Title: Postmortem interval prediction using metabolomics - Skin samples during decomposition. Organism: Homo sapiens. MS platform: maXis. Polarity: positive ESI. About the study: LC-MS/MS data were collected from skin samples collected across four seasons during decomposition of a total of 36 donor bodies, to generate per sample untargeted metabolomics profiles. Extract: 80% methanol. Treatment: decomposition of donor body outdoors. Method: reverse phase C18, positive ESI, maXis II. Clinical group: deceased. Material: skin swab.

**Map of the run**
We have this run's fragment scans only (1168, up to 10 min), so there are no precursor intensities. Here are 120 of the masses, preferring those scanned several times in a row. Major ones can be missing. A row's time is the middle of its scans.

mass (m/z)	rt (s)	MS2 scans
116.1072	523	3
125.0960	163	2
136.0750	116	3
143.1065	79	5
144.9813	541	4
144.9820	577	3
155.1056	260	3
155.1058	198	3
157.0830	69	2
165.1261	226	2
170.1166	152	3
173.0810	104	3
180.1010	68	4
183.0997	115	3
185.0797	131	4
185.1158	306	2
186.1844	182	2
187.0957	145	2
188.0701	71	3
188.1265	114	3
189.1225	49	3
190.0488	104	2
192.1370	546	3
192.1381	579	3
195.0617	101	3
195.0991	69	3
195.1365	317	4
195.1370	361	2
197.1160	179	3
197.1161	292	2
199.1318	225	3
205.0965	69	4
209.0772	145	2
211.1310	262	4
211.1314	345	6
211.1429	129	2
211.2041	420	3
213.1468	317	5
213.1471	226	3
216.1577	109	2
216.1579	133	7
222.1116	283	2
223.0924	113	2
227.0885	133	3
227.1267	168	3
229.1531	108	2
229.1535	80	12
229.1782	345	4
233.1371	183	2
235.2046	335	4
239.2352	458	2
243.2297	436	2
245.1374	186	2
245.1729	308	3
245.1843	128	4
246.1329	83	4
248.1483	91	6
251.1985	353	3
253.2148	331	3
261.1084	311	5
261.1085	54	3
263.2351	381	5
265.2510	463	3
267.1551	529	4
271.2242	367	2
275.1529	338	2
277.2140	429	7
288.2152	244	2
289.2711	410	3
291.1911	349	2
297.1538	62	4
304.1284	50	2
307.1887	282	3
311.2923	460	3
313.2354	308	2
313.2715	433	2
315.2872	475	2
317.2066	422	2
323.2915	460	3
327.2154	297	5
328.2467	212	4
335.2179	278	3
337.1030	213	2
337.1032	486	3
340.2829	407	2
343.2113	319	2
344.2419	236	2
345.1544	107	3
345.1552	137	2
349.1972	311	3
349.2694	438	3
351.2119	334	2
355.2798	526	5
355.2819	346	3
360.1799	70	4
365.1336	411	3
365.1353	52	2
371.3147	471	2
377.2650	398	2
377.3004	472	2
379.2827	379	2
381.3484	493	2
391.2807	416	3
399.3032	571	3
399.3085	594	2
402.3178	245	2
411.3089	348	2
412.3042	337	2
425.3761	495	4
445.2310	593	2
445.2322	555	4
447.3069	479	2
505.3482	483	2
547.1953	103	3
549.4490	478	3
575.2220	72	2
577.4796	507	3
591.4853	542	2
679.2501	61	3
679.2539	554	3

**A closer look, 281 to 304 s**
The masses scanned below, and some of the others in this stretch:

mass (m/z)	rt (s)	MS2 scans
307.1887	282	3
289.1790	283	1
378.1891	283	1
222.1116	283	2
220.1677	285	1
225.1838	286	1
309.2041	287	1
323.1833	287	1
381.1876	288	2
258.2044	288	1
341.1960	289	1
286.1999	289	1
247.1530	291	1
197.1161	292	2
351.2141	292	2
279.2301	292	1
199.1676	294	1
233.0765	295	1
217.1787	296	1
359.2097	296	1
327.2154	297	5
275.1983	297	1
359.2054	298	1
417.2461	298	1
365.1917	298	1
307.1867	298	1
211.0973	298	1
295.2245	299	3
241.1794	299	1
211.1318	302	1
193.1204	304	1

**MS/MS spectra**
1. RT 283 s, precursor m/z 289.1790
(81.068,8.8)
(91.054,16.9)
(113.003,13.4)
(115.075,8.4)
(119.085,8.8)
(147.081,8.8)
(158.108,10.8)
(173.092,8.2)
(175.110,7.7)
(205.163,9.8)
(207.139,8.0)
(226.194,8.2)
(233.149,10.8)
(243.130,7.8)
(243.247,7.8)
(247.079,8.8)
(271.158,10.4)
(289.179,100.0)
Tentative composition C18H25O3+.

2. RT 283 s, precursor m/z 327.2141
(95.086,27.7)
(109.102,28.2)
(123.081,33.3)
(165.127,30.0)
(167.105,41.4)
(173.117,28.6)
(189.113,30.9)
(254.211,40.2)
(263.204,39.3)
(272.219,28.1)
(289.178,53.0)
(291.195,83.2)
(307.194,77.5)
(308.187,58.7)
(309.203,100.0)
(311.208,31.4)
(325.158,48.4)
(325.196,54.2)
Tentative composition C18H31O5+. A better scan would help confirm this.

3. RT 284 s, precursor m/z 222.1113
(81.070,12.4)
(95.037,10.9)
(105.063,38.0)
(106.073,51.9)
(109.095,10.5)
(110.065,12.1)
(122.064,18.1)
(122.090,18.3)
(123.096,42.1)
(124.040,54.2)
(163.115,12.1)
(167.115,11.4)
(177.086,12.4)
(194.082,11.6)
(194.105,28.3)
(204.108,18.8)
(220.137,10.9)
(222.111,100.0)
Tentative composition C12H16NO3+.

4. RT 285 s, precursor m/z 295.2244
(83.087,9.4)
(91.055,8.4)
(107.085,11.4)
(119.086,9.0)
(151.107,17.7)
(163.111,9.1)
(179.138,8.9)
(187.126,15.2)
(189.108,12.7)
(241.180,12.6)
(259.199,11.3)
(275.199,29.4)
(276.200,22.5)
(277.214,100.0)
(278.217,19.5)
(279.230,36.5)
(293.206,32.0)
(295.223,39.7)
The ion is C18H31O3+.

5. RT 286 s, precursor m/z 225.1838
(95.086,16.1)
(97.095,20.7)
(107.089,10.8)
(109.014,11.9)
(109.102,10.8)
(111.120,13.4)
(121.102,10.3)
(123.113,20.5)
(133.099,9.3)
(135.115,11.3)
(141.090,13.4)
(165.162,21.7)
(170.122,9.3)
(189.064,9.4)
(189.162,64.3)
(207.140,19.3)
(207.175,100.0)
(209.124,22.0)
The ion is C14H25O2+.

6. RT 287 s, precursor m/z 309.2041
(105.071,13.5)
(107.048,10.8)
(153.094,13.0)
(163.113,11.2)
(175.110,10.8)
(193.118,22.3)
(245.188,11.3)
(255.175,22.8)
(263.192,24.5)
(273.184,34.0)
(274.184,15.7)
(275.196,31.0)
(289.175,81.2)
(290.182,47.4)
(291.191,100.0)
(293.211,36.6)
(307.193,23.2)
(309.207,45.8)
Tentative composition C18H29O4+.

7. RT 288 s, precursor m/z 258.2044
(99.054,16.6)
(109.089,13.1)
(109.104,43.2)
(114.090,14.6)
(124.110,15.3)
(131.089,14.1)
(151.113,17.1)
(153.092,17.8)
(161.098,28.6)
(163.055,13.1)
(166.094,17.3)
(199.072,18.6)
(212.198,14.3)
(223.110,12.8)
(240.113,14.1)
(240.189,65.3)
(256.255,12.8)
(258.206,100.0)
Tentative composition C14H28NO3+. A better scan would help confirm this. Some main peaks are unassigned, so the spectrum may be mixed.

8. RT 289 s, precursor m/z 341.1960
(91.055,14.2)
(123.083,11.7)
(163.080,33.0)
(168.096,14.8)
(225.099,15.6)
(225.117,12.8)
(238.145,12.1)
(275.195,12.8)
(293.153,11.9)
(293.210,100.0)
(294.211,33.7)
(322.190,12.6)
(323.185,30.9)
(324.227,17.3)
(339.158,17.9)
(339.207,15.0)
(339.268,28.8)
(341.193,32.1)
Precursor loses H2O to 323.185. Low-mass fragments fit 91.055 C7H7+.

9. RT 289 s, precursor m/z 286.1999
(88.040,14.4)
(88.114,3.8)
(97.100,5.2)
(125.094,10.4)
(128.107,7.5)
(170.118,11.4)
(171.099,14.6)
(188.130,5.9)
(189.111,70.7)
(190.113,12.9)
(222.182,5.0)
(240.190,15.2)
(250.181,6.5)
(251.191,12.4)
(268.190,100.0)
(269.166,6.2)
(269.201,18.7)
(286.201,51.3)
The ion is C15H28NO4+.
Peak assignments: 88.040: C3H6NO2+; 97.100: C7H13+; 128.107: C7H14NO+; 170.118: C9H16NO2+; 188.130: C9H18NO3+ (loss of C6H10O); 189.111: C9H17O4+ (loss of C6H11N); 250.181: C15H24NO2+ (loss of 2 H2O); 268.190: C15H26NO3+ (loss of H2O); 286.201: precursor

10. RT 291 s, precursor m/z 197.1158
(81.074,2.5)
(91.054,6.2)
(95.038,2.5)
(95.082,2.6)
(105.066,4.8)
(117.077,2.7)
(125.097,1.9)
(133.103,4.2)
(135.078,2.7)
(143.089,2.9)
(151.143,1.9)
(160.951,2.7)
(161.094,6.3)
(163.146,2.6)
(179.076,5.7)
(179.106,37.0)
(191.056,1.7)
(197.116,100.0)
Likely formula C11H16O3 ([M+H]+, ion C11H17O3+).
Peak assignments: 91.054: C7H7+; 125.097: C8H13O+ (loss of C3H4O2); 133.103: C10H13+ (loss of CH2O2 + H2O); 179.106: C11H15O2+ (loss of H2O); 197.116: precursor
Chance of each structure for C11H16O3 [M+H]+: Loliolide, CC1(C)CC(O)CC2(C)OC(=O)C=C12: 17%; 3-propyl-4,5,6,7-tetrahydro-1-benzofuran-5,6-diol, CCCc1coc2c1CC(O)C(O)C2: 3%; not listed: 80%

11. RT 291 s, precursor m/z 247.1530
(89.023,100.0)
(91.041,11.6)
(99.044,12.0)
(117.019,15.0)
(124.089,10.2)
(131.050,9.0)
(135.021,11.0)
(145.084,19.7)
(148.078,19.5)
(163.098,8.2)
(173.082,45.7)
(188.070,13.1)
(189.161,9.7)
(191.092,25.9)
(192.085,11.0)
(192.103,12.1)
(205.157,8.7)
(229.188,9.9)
Likely formula C12H22O5 ([M+H]+, ion C12H23O5+). A better scan would help confirm this.
Peak assignments: 89.023: C3H5O3+; 99.044: C5H7O2+; 117.019: C4H5O4+; 131.050: C9H7O+; 145.084: C7H13O3+; 163.098: C7H15O4+ (loss of C5H8O); 173.082: C8H13O4+ (loss of C4H10O); 191.092: C8H15O5+ (loss of C4H8)
Chance of each structure for C12H22O5 [M+H]+: dibutyl (s)-malate, CCCCOC(=O)CC(O)C(=O)OCCCC: 17%; butyl 2-(2-butoxy-2-oxoethoxy)acetate, CCCCOC(=O)COCC(=O)OCCCC: 5%; not listed: 78%

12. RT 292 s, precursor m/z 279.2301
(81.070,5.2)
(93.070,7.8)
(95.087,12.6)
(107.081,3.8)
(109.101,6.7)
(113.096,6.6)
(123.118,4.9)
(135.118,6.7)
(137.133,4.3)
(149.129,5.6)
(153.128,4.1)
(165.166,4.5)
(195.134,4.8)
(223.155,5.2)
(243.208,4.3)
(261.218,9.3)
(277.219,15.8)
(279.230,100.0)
The ion is C18H31O2+.
Peak assignments: 81.070: C6H9+; 93.070: C7H9+; 95.087: C7H11+; 109.101: C8H13+; 113.096: C7H13O+; 123.118: C9H15+; 135.118: C10H15+; 137.133: C10H17+; 153.128: C10H17O+; 279.230: precursor

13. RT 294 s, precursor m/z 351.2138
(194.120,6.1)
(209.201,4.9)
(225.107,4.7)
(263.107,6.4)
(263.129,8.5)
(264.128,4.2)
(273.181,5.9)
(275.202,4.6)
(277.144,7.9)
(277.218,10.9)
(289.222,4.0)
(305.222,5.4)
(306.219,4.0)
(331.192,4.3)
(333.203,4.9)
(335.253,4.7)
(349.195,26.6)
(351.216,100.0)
Tentative composition C20H31O5+. A better scan would help confirm this.

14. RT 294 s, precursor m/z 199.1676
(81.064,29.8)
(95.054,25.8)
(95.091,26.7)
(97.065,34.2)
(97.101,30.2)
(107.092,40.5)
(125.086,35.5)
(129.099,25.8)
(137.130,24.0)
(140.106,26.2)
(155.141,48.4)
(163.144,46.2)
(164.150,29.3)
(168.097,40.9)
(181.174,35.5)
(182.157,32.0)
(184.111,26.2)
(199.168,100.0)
The ion is C12H23O2+. A better scan would help confirm this. Some main peaks are unassigned, so the spectrum may be mixed.

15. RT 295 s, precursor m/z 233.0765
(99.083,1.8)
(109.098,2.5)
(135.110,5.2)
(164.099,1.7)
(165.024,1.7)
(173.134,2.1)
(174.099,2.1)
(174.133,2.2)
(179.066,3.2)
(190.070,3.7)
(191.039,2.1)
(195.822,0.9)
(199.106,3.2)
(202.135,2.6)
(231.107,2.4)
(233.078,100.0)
Tentative composition C11H14NaO4+. Another ion of the same compound would help confirm this.

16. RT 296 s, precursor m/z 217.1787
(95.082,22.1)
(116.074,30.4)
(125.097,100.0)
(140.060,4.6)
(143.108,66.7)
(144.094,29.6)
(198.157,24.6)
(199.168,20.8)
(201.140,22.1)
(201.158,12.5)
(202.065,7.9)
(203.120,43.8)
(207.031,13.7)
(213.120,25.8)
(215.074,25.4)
Tentative composition C12H25O3+. A better scan would help confirm this. Some main peaks are unassigned, so the spectrum may be mixed.

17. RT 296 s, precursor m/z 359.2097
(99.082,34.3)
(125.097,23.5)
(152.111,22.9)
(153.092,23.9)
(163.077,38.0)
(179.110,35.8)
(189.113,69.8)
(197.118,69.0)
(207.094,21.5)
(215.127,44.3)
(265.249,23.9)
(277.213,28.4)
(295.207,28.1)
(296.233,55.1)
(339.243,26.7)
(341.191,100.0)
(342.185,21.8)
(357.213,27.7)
Precursor loses NH3 to 342.185. Low-mass fragments fit 99.082 C6H11O+.

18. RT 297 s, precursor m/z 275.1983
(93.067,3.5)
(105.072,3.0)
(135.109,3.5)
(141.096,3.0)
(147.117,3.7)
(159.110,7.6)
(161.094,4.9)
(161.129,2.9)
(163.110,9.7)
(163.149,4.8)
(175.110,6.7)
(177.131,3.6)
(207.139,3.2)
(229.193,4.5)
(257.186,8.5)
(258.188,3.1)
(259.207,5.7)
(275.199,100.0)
Tentative composition C18H27O2+.

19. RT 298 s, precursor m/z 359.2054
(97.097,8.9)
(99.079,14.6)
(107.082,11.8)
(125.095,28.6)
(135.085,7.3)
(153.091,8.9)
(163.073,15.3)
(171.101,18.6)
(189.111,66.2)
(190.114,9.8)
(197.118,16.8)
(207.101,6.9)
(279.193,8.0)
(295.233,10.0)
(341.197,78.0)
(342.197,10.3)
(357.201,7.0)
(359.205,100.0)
Tentative composition C18H31O7+.
Peak assignments: 99.079: C6H11O+; 125.095: C8H13O+; 153.091: C9H13O2+; 171.101: C9H15O3+; 189.111: C9H17O4+; 197.118: C11H17O3+; 279.193: C17H27O3+ (loss of CH4O4); 341.197: C18H29O6+ (loss of H2O); 359.205: precursor
Chance of each structure for C18H30O7 [M+H]+: CC(C)CC(CCC(=O)O)C(=O)OC(=O)C(CCC(=O)O)CC(C)C: 13%; CC(C)C(CC(=O)O)C(C)C(=O)OC(=O)C(C)C(CC(=O)O)C(C)C: 10%; CC(C)CC(CC(=O)O)CC(=O)OC(=O)CC(CC(=O)O)CC(C)C: 7%; CC(C)CC(CCC(=O)OC(=O)CCC(CC(C)C)C(=O)O)C(=O)O: 6%; CC(CCC(=O)O)C(C)(C)C(=O)OC(=O)C(C)(C)C(C)CCC(=O)O: 6%; not listed: 58%

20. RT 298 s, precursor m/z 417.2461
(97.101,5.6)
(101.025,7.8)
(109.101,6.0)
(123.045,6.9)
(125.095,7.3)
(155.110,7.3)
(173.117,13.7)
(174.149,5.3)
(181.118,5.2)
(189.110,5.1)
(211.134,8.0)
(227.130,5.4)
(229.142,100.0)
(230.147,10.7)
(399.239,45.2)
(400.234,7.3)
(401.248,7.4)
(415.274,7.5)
Tentative composition C21H37O8+.
Peak assignments: 97.101: C7H13+; 101.025: C4H5O3+; 109.101: C8H13+; 123.045: C7H7O2+; 125.095: C8H13O+; 173.117: C9H17O3+; 211.134: C12H19O3+; 227.130: C12H19O4+; 229.142: C12H21O4+; 399.239: C21H35O7+ (loss of H2O)

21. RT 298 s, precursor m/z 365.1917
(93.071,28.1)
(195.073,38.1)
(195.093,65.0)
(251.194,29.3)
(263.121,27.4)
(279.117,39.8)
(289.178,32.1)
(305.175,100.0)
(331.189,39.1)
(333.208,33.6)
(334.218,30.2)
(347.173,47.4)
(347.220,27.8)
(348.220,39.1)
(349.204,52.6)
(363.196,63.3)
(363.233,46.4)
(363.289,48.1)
Low-mass fragments fit 93.071 C7H9+.

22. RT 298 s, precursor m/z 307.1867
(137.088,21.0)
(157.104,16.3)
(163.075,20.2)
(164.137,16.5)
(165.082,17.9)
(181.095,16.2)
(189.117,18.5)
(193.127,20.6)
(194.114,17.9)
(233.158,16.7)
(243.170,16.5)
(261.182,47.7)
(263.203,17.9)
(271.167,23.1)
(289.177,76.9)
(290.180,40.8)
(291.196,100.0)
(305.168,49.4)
Tentative composition C18H27O4+. A better scan would help confirm this.

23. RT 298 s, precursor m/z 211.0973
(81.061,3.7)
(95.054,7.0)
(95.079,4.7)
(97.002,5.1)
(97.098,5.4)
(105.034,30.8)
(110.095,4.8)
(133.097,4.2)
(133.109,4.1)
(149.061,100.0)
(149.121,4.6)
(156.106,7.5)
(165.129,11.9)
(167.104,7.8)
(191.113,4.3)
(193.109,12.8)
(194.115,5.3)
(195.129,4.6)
Tentative composition C11H15O4+.
Peak assignments: 105.034: C7H5O+; 149.061: C9H9O2+ (loss of C2H6O2)
Chance of each structure for C11H14O4 [M+H]+: 2-(2-Hydroxyethoxy)ethyl benzoate, O=C(OCCOCCO)c1ccccc1: 45%; 2-(methoxymethoxy)ethyl benzoate, COCOCCOC(=O)c1ccccc1: 5%; not listed: 50%

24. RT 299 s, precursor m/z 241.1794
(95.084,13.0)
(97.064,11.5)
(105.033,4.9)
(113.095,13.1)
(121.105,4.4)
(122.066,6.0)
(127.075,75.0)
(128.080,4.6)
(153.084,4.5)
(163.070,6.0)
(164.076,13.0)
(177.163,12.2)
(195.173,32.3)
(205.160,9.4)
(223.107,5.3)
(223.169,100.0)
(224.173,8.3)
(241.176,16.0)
Likely formula C14H24O3 ([M+H]+, ion C14H25O3+).
Peak assignments: 95.084: C7H11+; 97.064: C6H9O+; 105.033: C7H5O+; 113.095: C7H13O+; 127.075: C7H11O2+; 177.163: C13H21+ (loss of CH2O2 + H2O); 195.173: C13H23O+ (loss of CH2O2); 205.160: C14H21O+ (loss of 2 H2O); 223.169: C14H23O2+ (loss of H2O)

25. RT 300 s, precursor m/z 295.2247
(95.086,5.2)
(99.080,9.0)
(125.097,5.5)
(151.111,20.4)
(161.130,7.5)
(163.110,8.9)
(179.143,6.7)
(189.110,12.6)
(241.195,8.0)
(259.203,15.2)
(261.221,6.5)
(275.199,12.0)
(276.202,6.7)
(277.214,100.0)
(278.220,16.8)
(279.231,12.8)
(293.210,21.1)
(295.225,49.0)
The ion is C18H31O3+. Class: Fatty Acyls.
Peak assignments: 95.086: C7H11+; 99.080: C6H11O+; 125.097: C8H13O+; 151.111: C10H15O+; 163.110: C11H15O+; 179.143: C12H19O+; 241.195: C18H25+ (loss of 3 H2O); 277.214: C18H29O2+ (loss of H2O); 295.225: precursor

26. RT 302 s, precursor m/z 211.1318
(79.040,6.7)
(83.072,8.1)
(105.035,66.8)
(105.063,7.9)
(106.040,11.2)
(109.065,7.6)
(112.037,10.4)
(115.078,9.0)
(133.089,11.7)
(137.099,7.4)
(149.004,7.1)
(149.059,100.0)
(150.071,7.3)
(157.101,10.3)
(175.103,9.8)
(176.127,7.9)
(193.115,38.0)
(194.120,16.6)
Tentative composition C12H19O3+. A better scan would help confirm this.
Peak assignments: 79.040: C2H7O3+; 105.035: C7H5O+; 109.065: C7H9O+; 149.059: C9H9O2+; 157.101: C12H13+ (loss of 3 H2O)

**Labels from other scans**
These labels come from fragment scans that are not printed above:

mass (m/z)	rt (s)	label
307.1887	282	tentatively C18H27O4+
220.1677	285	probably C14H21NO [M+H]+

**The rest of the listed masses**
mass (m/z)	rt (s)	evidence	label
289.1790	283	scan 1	tentatively C18H25O3+
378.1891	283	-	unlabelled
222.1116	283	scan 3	tentatively C12H16NO3+
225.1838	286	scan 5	probably C14H25O2+
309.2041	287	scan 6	tentatively C18H29O4+
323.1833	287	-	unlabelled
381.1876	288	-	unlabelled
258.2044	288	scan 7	tentatively C14H28NO3+ (the spectrum may be mixed)
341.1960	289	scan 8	unlabelled
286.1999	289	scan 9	C15H28NO4+
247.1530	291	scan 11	probably C12H22O5 [M+H]+
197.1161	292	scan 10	probably C11H16O3 [M+H]+
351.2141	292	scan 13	tentatively C20H31O5+
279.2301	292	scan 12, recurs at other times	C18H31O2+ (perhaps background, or a peak's tail)
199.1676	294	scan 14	probably C12H23O2+ (the spectrum may be mixed)
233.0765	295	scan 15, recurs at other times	tentatively C11H14NaO4+ (perhaps background, or a peak's tail)
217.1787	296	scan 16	tentatively C12H25O3+ (the spectrum may be mixed)
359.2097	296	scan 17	unlabelled
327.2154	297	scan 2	tentatively C18H31O5+
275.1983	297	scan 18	tentatively C18H27O2+
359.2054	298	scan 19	tentatively C18H31O7+
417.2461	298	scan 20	tentatively C21H37O8+
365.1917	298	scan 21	unlabelled
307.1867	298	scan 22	tentatively C18H27O4+
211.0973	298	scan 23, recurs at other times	tentatively C11H15O4+ (perhaps background, or a peak's tail)
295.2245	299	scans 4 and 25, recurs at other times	probably C18H31O3+ (perhaps background, or a peak's tail)
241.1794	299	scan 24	probably C14H24O3 [M+H]+
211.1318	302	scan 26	tentatively C12H19O3+
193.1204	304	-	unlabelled